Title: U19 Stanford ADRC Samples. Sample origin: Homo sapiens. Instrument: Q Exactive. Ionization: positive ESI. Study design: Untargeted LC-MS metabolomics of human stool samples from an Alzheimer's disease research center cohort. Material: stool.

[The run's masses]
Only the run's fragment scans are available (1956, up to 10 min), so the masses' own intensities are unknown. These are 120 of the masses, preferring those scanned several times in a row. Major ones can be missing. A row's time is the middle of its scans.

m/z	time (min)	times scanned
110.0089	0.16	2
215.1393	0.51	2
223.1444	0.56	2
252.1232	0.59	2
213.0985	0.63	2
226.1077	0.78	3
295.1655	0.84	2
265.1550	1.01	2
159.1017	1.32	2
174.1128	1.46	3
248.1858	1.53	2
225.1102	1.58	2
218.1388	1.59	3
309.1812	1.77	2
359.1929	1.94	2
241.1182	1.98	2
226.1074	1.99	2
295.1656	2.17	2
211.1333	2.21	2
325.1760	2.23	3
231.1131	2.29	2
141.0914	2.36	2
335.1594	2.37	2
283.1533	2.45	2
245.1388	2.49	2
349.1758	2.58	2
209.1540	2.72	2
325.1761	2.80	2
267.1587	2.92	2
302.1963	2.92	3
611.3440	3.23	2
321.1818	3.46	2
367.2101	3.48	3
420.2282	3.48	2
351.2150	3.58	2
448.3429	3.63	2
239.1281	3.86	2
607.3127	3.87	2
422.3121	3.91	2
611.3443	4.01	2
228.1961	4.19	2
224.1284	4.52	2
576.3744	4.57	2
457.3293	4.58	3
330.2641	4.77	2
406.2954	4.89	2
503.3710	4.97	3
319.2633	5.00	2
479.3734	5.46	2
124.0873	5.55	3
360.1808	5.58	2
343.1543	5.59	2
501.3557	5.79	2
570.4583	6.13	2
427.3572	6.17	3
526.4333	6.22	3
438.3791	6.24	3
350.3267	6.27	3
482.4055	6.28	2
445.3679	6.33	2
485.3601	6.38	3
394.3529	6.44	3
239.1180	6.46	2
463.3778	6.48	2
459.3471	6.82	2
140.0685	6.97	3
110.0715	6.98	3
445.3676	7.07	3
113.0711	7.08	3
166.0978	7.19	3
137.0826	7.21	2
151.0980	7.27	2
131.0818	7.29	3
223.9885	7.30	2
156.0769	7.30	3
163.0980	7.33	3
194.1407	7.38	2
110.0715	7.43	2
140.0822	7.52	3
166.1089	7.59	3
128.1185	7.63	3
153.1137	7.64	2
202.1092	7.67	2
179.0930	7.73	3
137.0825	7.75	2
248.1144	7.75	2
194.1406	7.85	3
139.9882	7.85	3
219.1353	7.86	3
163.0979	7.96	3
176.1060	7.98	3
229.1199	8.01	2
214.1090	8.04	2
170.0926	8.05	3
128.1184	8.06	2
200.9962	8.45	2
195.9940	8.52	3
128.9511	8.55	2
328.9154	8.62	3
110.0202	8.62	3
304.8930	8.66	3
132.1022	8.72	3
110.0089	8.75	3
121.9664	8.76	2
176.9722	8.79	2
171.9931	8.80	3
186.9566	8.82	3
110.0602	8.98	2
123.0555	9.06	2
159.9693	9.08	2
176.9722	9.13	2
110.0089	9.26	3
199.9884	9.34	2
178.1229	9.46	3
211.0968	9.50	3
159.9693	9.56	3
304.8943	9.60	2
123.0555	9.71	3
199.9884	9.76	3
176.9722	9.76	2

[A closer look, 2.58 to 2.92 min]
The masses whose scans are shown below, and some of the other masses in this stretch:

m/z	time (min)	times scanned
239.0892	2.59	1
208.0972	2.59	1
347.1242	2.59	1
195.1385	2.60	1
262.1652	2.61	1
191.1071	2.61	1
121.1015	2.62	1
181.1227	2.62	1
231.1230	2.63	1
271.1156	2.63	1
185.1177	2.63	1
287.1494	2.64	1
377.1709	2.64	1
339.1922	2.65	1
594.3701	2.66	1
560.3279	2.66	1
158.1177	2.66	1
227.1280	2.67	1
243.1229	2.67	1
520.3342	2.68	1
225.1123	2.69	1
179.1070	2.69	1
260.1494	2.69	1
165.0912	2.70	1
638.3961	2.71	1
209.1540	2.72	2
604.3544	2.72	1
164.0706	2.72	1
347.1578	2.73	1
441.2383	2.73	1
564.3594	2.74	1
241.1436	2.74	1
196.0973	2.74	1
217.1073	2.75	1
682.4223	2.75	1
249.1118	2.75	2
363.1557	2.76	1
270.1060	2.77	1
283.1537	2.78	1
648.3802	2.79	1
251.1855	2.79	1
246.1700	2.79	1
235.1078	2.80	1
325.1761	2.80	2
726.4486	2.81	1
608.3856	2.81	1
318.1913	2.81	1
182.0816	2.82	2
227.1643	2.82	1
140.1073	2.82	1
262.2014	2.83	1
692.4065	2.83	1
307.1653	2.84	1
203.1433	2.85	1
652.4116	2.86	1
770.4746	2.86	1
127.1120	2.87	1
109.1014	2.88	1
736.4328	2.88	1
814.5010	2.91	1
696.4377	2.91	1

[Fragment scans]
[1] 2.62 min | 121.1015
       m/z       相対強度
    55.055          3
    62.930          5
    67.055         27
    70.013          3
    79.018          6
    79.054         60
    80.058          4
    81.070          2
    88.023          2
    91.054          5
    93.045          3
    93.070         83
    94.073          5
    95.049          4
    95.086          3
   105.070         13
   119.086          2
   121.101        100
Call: Composition C9H13+; not identified further. Possibly formed in the source.
Fragment ions: 121.101: C9H13+ precursor | 105.070: C8H9+ (CH4 lost) | 95.086: C7H11+ (C2H2 lost) | 93.070: C7H9+ (C2H4 lost) | 91.054: C7H7+ (C2H6 lost) | 79.054: C6H7+ (C3H6 lost) | 67.055: C5H7+ (C4H6 lost)

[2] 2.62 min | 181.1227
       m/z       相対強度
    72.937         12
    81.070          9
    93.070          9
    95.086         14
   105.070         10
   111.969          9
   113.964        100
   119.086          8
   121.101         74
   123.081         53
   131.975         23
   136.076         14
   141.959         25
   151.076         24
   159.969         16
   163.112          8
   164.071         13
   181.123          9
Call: C11H17O2+; most likely C11H16O2 as [M+H]+. No structure assigned. Some main peaks are unassigned, so the spectrum may be mixed.

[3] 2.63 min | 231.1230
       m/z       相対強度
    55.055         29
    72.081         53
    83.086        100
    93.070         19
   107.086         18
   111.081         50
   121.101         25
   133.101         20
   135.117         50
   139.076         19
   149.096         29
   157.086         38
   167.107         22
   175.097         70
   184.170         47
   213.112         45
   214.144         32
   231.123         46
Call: Neutral losses: H2O to 213.112, CH2O2 + H2O to 167.107. Small ions: 157.086 C8H13O3+, 139.076 C8H11O2+, 121.101 C9H13+, 111.081 C7H11O+, 107.086 C8H11+, 93.070 C7H9+, 83.086 C6H11+, 72.081 C4H10N+, 55.055 C4H7+.

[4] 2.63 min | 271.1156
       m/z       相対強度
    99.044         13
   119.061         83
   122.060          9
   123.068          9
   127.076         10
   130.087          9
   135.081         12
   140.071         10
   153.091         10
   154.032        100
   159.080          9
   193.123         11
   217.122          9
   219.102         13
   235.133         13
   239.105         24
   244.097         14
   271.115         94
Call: Composition C11H20NaO6+; not identified further. This ion alone may not settle the call. Some main peaks are unassigned, so the spectrum may be mixed.

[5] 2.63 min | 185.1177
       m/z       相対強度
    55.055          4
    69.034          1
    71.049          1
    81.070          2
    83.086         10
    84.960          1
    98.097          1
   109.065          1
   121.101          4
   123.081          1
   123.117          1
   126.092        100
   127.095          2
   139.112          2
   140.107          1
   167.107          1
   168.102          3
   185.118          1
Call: C10H17O3+; most likely C10H16O3 as [M+H]+. No structure assigned. Some main peaks are unassigned, so the spectrum may be mixed.

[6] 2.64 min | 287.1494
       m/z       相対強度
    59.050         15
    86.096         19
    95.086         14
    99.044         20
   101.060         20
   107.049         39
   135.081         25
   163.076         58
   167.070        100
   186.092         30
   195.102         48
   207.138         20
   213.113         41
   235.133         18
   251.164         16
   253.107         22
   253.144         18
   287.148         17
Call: Small ions: 135.081 C9H11O+, 107.049 C7H7O+, 101.060 C5H9O2+, 99.044 C5H7O2+, 95.086 C7H11+, 86.096 C5H12N+, 59.050 C3H7O+. Commonly read as 86.096 (leucine or isoleucine immonium), though other structures fit.

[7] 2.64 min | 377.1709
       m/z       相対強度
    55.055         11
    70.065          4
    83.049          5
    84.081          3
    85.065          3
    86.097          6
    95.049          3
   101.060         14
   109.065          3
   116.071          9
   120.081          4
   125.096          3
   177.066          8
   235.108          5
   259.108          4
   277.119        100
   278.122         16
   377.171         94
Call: Tentative formulas, best first: C19H25N2O6+ 0.77. Top candidate: [M+H]+ of C19H24N2O6. Under C19H25N2O6+: fragment formulas: 277.119 C14H17N2O4+, 235.108 C12H15N2O3+, 177.066 C9H9N2O2+, 116.071 C5H10NO2+, 101.060 C5H9O2+, 86.097 C5H12N+, 83.049 C5H7O+, 55.055 C4H7+.

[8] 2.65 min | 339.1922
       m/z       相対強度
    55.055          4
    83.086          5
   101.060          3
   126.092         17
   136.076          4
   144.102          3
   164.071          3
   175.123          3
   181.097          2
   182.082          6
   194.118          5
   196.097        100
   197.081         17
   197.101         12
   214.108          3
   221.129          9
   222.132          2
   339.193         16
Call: C17H27N2O5+; most likely C17H26N2O5 as [M+H]+. No structure assigned. This scan alone may not settle the call.
Fragment ions: 339.193: C17H27N2O5+ precursor | 221.129: C12H17N2O2+ (C5H10O3 lost) | 197.081: C10H13O4+ (C7H14N2O lost) | 196.097: C10H14NO3+ (C7H13NO2 lost) | 194.118: C11H16NO2+ (C6H11NO3 lost) | 182.082: C9H12NO3+ (C8H15NO2 lost) | 136.076: C8H10NO+ | 126.092: C7H12NO+ | 83.086: C6H11+ | 55.055: C4H7+

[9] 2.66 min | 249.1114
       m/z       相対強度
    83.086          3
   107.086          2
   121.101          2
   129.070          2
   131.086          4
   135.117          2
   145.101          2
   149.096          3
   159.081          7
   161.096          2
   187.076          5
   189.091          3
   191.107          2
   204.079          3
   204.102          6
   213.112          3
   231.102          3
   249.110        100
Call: Neutral losses: H2O to 231.102, C2H4O2 to 189.091. Small ions: 149.096 C10H13O+, 145.101 C11H13+, 135.117 C10H15+, 131.086 C10H11+, 129.070 C10H9+, 121.101 C9H13+, 107.086 C8H11+, 83.086 C6H11+.

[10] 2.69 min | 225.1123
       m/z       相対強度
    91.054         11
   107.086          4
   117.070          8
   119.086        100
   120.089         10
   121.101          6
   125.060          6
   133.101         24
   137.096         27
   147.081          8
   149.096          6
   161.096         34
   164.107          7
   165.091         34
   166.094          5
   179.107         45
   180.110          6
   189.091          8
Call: Composition C12H17O4+; not identified further.
Fragment ions: 189.091: C12H13O2+ (2 H2O lost) | 179.107: C11H15O2+ (CH2O2 lost) | 165.091: C10H13O2+ (C2H4O2 lost) | 161.096: C11H13O+ (CH2O2 + H2O lost) | 149.096: C10H13O+ (C2H4O3 lost) | 147.081: C10H11O+ (C2H6O3 lost) | 137.096: C9H13O+ (C3H4O3 lost) | 133.101: C10H13+ (C2H4O4 lost) | 125.060: C7H9O2+ (C5H8O2 lost) | 121.101: C9H13+ (C3H4O4 lost) | 119.086: C9H11+ (C3H6O4 lost) | 117.070: C9H9+ (C3H8O4 lost) | 107.086: C8H11+ (C4H6O4 lost) | 91.054: C7H7+ (C5H10O4 lost)

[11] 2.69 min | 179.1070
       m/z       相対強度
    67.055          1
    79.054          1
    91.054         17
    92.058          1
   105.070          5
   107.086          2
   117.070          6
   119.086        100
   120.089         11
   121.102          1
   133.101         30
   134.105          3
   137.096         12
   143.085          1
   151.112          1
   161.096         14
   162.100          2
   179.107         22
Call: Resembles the [M+H-H2O]+ spectrum of 3-hydroxy-4,6-nonadienoic acid (CCC=CC=CC(O)CC(=O)O, m/z 153.0910); the precursor differs by +C2H2. That gives C11H15O2+. Suggests C2H2 more (two carbons and a double bond). The scaffold is a hypothesis.
Fragment ions: 179.107: C11H15O2+ precursor | 161.096: C11H13O+ (H2O lost) | 143.085: C11H11+ (2 H2O lost) | 137.096: C9H13O+ (C2H2O lost) | 133.101: C10H13+ (CH2O2 lost) | 119.086: C9H11+ (C2H4O2 lost) | 117.070: C9H9+ (C2H6O2 lost) | 107.086: C8H11+ (C3H4O2 lost) | 105.070: C8H9+ (C3H6O2 lost) | 91.054: C7H7+ (C4H8O2 lost) | 79.054: C6H7+ (C5H8O2 lost) | 67.055: C5H7+ (C6H8O2 lost)

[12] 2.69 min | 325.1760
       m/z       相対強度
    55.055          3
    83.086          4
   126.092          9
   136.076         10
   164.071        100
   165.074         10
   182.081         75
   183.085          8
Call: C16H25N2O5+; most likely C16H24N2O5 as [M+H]+. No structure assigned. This scan alone may not settle the call.
Fragment ions: 182.081: C9H12NO3+ (C7H13NO2 lost) | 164.071: C9H10NO2+ (C7H15NO3 lost) | 136.076: C8H10NO+ (C8H15NO4 lost) | 126.092: C7H12NO+ (C9H13NO4 lost)

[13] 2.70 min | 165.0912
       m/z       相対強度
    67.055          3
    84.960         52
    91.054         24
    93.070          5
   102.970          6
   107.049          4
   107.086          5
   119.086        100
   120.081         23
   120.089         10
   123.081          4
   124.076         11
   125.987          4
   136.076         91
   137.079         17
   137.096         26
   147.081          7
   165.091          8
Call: Neutral losses: CO to 137.096, CH2O2 to 119.086. Small ions: 137.096 C9H13O+, 136.076 C8H10NO+, 124.076 C7H10NO+, 120.081 C8H10N+, 119.086 C9H11+, 91.054 C7H7+. Commonly read as 136.076 (tyrosine immonium), 120.081 (phenylalanine immonium), 91.054 (benzyl or tropylium), though other structures fit.

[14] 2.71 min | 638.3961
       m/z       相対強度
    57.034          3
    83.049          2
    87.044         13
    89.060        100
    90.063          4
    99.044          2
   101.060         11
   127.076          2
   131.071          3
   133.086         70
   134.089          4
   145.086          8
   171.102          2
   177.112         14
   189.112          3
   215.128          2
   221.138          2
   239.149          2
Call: C27H60NO15+; most likely C27H56O15 as [M+NH4]+. No structure assigned. Class: Glycerolipids.
Fragment ions: 177.112: C8H17O4+ | 145.086: C7H13O3+ | 133.086: C6H13O3+ | 101.060: C5H9O2+ | 89.060: C4H9O2+ | 87.044: C4H7O2+
Possible structures for C27H56O15 [M+NH4]+ (probability): OCCOCCOCCOCCOCCOCCOCCOCCOCCOCCOCCOCOCCOCCO: 0.11 | OCCOCCOCCOCCOCCOCCOCC(O)COCCOCCOCCOCCOCCOCCO (in silico): 0.10 | none of these: 0.79

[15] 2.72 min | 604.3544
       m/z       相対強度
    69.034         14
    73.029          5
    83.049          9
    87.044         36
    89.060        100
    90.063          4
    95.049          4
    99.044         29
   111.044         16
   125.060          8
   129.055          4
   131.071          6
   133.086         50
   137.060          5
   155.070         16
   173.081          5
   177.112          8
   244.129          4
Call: C26H54NO14+; most likely C26H50O14 as [M+NH4]+. No structure assigned.
Fragment ions: 177.112: C8H17O4+ | 173.081: C8H13O4+ | 155.070: C8H11O3+ | 137.060: C8H9O2+ | 133.086: C6H13O3+ | 131.071: C6H11O3+ | 125.060: C7H9O2+ | 111.044: C6H7O2+ | 99.044: C5H7O2+ | 89.060: C4H9O2+ | 87.044: C4H7O2+ | 83.049: C5H7O+ | 73.029: C3H5O2+ | 69.034: C4H5O+

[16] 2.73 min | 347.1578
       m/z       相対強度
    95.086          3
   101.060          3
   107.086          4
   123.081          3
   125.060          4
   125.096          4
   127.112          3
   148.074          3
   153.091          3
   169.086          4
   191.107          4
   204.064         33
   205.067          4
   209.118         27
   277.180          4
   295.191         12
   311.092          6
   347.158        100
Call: Appears at about the same time as scan 12, and together they fit one molecule, C16H24N2O5, as [M+H]+ there and [M+Na]+ here. Going by this scan only: Small ions: 127.112 C8H15O+, 125.096 C8H13O+, 125.060 C7H9O2+, 123.081 C8H11O+, 107.086 C8H11+, 101.060 C5H9O2+, 95.086 C7H11+.

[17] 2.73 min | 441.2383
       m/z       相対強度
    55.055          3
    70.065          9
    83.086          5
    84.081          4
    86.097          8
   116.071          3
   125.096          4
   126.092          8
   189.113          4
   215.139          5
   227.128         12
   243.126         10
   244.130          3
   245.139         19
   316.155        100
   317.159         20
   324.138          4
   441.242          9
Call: Tentative formulas, best first: C25H33N2O5+ 0.69. Under C25H33N2O5+: assigned ions: 324.138 C23H18NO+, 316.155 C18H22NO4+, 245.139 C12H21O5+, 227.128 C12H19O4+, 215.139 C10H19N2O3+, 126.092 C7H12NO+, 125.096 C8H13O+, 86.097 C5H12N+, 84.081 C5H10N+, 83.086 C6H11+, 70.065 C4H8N+.

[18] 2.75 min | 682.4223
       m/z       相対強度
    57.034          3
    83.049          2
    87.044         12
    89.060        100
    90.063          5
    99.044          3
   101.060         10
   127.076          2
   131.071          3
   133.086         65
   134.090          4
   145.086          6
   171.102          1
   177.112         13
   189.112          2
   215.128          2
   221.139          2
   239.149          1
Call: C29H64NO16+; most likely C29H60O16 as [M+NH4]+. No structure assigned.
Fragment ions: 177.112: C8H17O4+ | 145.086: C7H13O3+ | 133.086: C6H13O3+ | 101.060: C5H9O2+ | 89.060: C4H9O2+ | 87.044: C4H7O2+
Possible structures for C29H60O16 [M+NH4]+ (probability): OCCOCCOCCOCCOCCOCCOCCOCC(O)COCCOCCOCCOCCOCCOCCO (in silico): 0.09 | COC(O)COCCOCCOCCOCCOCCOCCOCCOCCOCCOCCOCCOCCOCCO: 0.05 | OCCOCCOCCOCCOCCOCCOCC(O)CC(O)COCCOCCOCCOCCOCCOCCO (in silico): 0.03 | none of these: 0.83

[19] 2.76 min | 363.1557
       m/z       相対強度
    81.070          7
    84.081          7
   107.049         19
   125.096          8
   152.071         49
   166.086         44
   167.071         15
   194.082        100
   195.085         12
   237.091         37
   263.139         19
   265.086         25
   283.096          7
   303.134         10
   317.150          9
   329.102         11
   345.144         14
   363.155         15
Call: C18H23N2O6+; most likely C18H22N2O6 as [M+H]+. No structure assigned.
Fragment ions: 363.155: C18H23N2O6+ precursor | 345.144: C18H21N2O5+ (H2O lost) | 317.150: C17H21N2O4+ (CH2O2 lost) | 303.134: C16H19N2O4+ (C2H4O2 lost) | 283.096: C17H15O4+ | 265.086: C17H13O3+ | 263.139: C14H19N2O3+ (C4H4O3 lost) | 237.091: C16H13O2+ | 194.082: C10H12NO3+ (C8H11NO3 lost) | 167.071: C9H11O3+ (C9H12N2O3 lost) | 166.086: C9H12NO2+ (C9H11NO4 lost) | 152.071: C8H10NO2+ | 125.096: C8H13O+ | 107.049: C7H7O+ | 84.081: C5H10N+ | 81.070: C6H9+

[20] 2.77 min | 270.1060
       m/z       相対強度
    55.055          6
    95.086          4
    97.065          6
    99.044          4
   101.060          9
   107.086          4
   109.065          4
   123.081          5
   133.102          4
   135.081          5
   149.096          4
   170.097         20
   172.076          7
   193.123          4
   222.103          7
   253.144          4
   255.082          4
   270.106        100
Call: Neutral losses: CH4S to 222.103. Small ions: 170.097 C12H12N+, 101.060 C5H9O2+, 99.044 C5H7O2+, 55.055 C4H7+.

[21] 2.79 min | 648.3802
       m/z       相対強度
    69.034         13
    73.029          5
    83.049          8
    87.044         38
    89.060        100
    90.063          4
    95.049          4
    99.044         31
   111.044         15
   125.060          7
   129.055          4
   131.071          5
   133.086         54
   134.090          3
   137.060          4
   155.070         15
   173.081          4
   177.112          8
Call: C28H58NO15+; most likely C28H54O15 as [M+NH4]+. No structure assigned.
Fragment ions: 177.112: C8H17O4+ | 173.081: C8H13O4+ | 155.070: C8H11O3+ | 133.086: C6H13O3+ | 131.071: C6H11O3+ | 129.055: C6H9O3+ | 125.060: C7H9O2+ | 111.044: C6H7O2+ | 99.044: C5H7O2+ | 89.060: C4H9O2+ | 87.044: C4H7O2+ | 83.049: C5H7O+ | 73.029: C3H5O2+ | 69.034: C4H5O+
Possible structures for C28H54O15 [M+NH4]+ (probability): OCCOCCOCCOCCOCCOCCOC1COC2C(OCCOCCOCCOCCOCCO)COC12 (in silico): 0.14 | none of these: 0.86

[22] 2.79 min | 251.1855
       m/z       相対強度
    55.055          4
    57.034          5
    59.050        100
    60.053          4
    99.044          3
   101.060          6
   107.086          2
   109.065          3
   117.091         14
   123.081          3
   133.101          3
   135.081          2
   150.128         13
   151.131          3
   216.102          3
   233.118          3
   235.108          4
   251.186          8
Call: C12H27O5+; most likely C12H26O5 as [M+H]+. No structure assigned. Class: Organooxygen compounds.
Fragment ions: 251.186: C12H27O5+ precursor | 117.091: C6H13O2+ (C6H14O3 lost) | 101.060: C5H9O2+ | 59.050: C3H7O+ (C9H20O4 lost) | 57.034: C3H5O+ | 55.055: C4H7+
Possible structures for C12H26O5 [M+H]+ (probability): Tetrapropylene glycol, CC(O)COC(C)COC(C)COC(C)CO: 0.48 | CC(O)COCC(C)OC(C)COCC(C)O: 0.05 | 1-[2-[2-(2-hydroxypropoxy)propoxy]propoxy]propan-2-ol, CC(O)COCC(C)OCC(C)OCC(C)O: 0.04 | CC(O)COC(C)COCC(C)OCC(C)O: 0.04 | none of these: 0.39

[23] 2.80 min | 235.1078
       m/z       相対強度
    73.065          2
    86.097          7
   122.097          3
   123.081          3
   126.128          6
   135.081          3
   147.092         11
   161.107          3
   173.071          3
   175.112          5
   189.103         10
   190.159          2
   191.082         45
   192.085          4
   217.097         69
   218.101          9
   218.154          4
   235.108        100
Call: Tentatively 4-(2-hydroxyethyl)-6,7-dimethyl-1H-quinoxaline-2,3-dione, Cc1cc2[nH]c(=O)c(=O)n(CCO)c2cc1C (C12H14N2O3, [M+H]+).
Fragment ions: 235.108: C12H15N2O3+ precursor | 217.097: C12H13N2O2+ (H2O lost) | 191.082: C10H11N2O2+ (C2H4O lost) | 189.103: C11H13N2O+ (CH2O2 lost) | 147.092: C9H11N2+ (C3H4O3 lost)
Possible structures for C12H14N2O3 [M+H]+ (probability): 4-(2-hydroxyethyl)-6,7-dimethyl-1H-quinoxaline-2,3-dione, Cc1cc2[nH]c(=O)c(=O)n(CCO)c2cc1C: 0.53 | none of these: 0.47

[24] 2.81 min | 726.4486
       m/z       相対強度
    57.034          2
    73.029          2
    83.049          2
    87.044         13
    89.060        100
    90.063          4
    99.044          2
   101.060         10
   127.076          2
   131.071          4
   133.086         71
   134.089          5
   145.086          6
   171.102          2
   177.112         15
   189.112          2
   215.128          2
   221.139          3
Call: C31H68NO17+; most likely C31H64O17 as [M+NH4]+. No structure assigned.
Fragment ions: 177.112: C8H17O4+ | 145.086: C7H13O3+ | 133.086: C6H13O3+ | 101.060: C5H9O2+ | 89.060: C4H9O2+ | 87.044: C4H7O2+
Possible structures for C31H64O17 [M+NH4]+ (probability): OCCOCCOCCOCCOCCOCCOCCOCC(O)COCCOCCOCCOCCOCCOCCOCCO (in silico): 0.07 | OCCOCCOCCOCCOCCOCCOCCOCCOCC(O)COCCOCCOCCOCCOCCOCCO (in silico): 0.03 | none of these: 0.90

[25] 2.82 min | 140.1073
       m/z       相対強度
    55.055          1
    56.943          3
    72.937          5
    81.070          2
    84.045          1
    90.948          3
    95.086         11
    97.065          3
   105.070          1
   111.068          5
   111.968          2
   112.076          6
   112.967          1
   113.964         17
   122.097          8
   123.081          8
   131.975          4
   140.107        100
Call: Best ion formula, uncertain: C8H14NO+.
Fragment ions: 140.107: C8H14NO+ precursor | 123.081: C8H11O+ (NH3 lost) | 122.097: C8H12N+ (H2O lost) | 112.076: C6H10NO+ (C2H4 lost) | 105.070: C8H9+ (H2O + NH3 lost) | 97.065: C6H9O+ (C2H5N lost) | 95.086: C7H11+ (CH3NO lost) | 84.045: C4H6NO+ (C4H8 lost) | 81.070: C6H9+ (C2H5NO lost) | 55.055: C4H7+ (C4H7NO lost)

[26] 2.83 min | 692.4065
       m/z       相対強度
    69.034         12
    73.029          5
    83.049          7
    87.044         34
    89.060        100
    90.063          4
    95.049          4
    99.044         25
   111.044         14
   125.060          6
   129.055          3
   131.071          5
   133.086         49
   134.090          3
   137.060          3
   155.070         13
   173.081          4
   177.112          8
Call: C30H62NO16+; most likely C30H58O16 as [M+NH4]+. No structure assigned.
Fragment ions: 177.112: C8H17O4+ | 173.081: C8H13O4+ | 155.070: C8H11O3+ | 133.086: C6H13O3+ | 131.071: C6H11O3+ | 125.060: C7H9O2+ | 111.044: C6H7O2+ | 99.044: C5H7O2+ | 89.060: C4H9O2+ | 87.044: C4H7O2+ | 83.049: C5H7O+ | 73.029: C3H5O2+ | 69.034: C4H5O+

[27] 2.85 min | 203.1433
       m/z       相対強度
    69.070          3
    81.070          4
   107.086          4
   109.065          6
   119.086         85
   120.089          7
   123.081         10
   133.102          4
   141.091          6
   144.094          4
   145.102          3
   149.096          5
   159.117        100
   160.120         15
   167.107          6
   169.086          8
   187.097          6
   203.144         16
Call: Composition C14H19O+; not identified further.
Fragment ions: 203.144: C14H19O+ precursor | 159.117: C12H15+ (C2H4O lost) | 149.096: C10H13O+ (C4H6 lost) | 133.102: C10H13+ (C4H6O lost) | 123.081: C8H11O+ (C6H8 lost) | 119.086: C9H11+ (C5H8O lost) | 109.065: C7H9O+ (C7H10 lost) | 81.070: C6H9+ (C8H10O lost)

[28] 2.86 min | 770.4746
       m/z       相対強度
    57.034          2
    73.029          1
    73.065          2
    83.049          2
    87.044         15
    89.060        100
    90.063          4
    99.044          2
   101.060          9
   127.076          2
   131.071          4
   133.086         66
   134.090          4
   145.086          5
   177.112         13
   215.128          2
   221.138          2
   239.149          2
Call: C33H72NO18+; most likely C33H68O18 as [M+NH4]+. No structure assigned.
Fragment ions: 177.112: C8H17O4+ | 145.086: C7H13O3+ | 133.086: C6H13O3+ | 101.060: C5H9O2+ | 89.060: C4H9O2+ | 87.044: C4H7O2+
Possible structures for C33H68O18 [M+NH4]+ (probability): OCCOCCOCCOCCOCCOCC(COCCOCCOCCOCCOCCO)OCCOCCOCCOCCOCCO: 0.13 | none of these: 0.87

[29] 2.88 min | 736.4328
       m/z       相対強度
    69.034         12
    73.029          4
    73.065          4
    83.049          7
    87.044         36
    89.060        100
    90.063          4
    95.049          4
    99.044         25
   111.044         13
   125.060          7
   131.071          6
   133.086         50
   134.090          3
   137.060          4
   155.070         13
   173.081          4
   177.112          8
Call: C32H66NO17+; most likely C32H62O17 as [M+NH4]+. No structure assigned.
Fragment ions: 177.112: C8H17O4+ | 173.081: C8H13O4+ | 155.070: C8H11O3+ | 133.086: C6H13O3+ | 131.071: C6H11O3+ | 125.060: C7H9O2+ | 111.044: C6H7O2+ | 99.044: C5H7O2+ | 89.060: C4H9O2+ | 87.044: C4H7O2+ | 83.049: C5H7O+ | 73.029: C3H5O2+ | 69.034: C4H5O+
Possible structures for C32H62O17 [M+NH4]+ (probability): OCCOCCOCCOCCOCCOCCOCCOC1COC2C(OCCOCCOCCOCCOCCOCCO)COC12 (in silico): 0.12 | none of these: 0.88

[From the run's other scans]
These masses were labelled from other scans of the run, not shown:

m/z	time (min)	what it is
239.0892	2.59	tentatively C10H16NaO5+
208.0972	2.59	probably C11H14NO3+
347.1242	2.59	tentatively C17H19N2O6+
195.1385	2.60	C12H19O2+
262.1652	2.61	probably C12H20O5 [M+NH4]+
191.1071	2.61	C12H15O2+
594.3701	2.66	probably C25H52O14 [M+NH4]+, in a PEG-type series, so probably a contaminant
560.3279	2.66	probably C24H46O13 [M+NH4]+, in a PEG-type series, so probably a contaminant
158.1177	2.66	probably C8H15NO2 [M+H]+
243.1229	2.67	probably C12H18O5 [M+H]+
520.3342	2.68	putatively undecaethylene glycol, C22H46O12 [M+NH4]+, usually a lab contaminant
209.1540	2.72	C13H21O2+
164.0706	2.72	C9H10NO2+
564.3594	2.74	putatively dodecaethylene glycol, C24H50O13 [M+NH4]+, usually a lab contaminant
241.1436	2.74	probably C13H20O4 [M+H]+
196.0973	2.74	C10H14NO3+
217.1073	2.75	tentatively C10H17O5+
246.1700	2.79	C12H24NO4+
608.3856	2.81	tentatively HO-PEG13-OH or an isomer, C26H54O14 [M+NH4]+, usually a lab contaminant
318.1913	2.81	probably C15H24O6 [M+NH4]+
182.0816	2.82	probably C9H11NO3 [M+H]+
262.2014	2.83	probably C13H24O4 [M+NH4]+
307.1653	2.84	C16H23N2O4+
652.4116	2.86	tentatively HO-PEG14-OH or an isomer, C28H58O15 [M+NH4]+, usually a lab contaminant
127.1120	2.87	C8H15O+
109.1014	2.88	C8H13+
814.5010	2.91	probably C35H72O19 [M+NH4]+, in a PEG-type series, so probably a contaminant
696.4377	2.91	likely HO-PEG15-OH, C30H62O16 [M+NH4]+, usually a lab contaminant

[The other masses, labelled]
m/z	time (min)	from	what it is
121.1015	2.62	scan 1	C9H13+
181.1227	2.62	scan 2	probably C11H16O2 [M+H]+ (the spectrum may be mixed)
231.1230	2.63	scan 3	unknown
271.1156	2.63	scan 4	probably C11H20NaO6+ (the spectrum may be mixed)
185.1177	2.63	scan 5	probably C10H16O3 [M+H]+ (the spectrum may be mixed)
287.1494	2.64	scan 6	unknown
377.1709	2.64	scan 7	unknown
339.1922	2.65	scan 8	probably C17H26N2O5 [M+H]+
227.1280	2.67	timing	probably [M+H-H2O]+ of the molecule that gives 262.1652 (C12H20O5)
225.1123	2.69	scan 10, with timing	probably [M+H-H2O]+ of the molecule that gives 243.1229 (C12H18O5)
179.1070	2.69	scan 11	C11H15O2+
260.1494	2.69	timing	probably [M+NH4]+ of the molecule that gives 243.1229 (C12H18O5)
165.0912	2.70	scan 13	unknown
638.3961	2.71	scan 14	probably C27H56O15 [M+NH4]+, in a PEG-type series, so probably a contaminant
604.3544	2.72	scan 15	probably C26H50O14 [M+NH4]+, in a PEG-type series, so probably a contaminant
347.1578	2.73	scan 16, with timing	probably [M+Na]+ of the molecule that gives 325.1761 (C16H24N2O5)
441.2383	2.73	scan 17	unknown
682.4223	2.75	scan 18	probably C29H60O16 [M+NH4]+, in a PEG-type series, so probably a contaminant
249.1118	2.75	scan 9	unknown
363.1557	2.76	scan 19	probably C18H22N2O6 [M+H]+
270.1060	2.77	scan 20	unknown
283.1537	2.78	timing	probably [M+H-H2O]+ of the molecule that gives 318.1913 (C15H24O6)
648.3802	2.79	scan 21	probably C28H54O15 [M+NH4]+, in a PEG-type series, so probably a contaminant
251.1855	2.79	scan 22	probably C12H26O5 [M+H]+
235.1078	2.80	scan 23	tentatively 4-(2-hydroxyethyl)-6,7-dimethyl-1H-quinoxaline-2,3-dione, C12H14N2O3 [M+H]+
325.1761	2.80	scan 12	probably C16H24N2O5 [M+H]+
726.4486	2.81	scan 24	probably C31H64O17 [M+NH4]+, in a PEG-type series, so probably a contaminant
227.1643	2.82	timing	probably [M+H-H2O]+ of the molecule that gives 262.2014 (C13H24O4)
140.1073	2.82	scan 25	tentatively C8H14NO+
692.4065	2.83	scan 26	probably C30H58O16 [M+NH4]+, in a PEG-type series, so probably a contaminant
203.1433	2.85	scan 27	C14H19O+
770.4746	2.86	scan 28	probably C33H68O18 [M+NH4]+, in a PEG-type series, so probably a contaminant
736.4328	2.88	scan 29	probably C32H62O17 [M+NH4]+, in a PEG-type series, so probably a contaminant

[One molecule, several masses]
- At 2.61 min, 2 masses probably come from one molecule, C12H20O5: 262.1652 [M+NH4]+ and 227.1280 [M+H-H2O]+.
- At 2.67 min, 3 masses probably come from one molecule, C12H18O5: 243.1229 [M+H]+, 260.1494 [M+NH4]+ and 225.1123 [M+H-H2O]+.
- At 2.80 min, 2 masses probably come from one molecule, C16H24N2O5: 325.1761 [M+H]+ and 347.1578 [M+Na]+.
- At 2.81 min, 2 masses probably come from one molecule, C15H24O6: 318.1913 [M+NH4]+ and 283.1537 [M+H-H2O]+.
- At 2.83 min, 2 masses probably come from one molecule, C13H24O4: 262.2014 [M+NH4]+ and 227.1643 [M+H-H2O]+.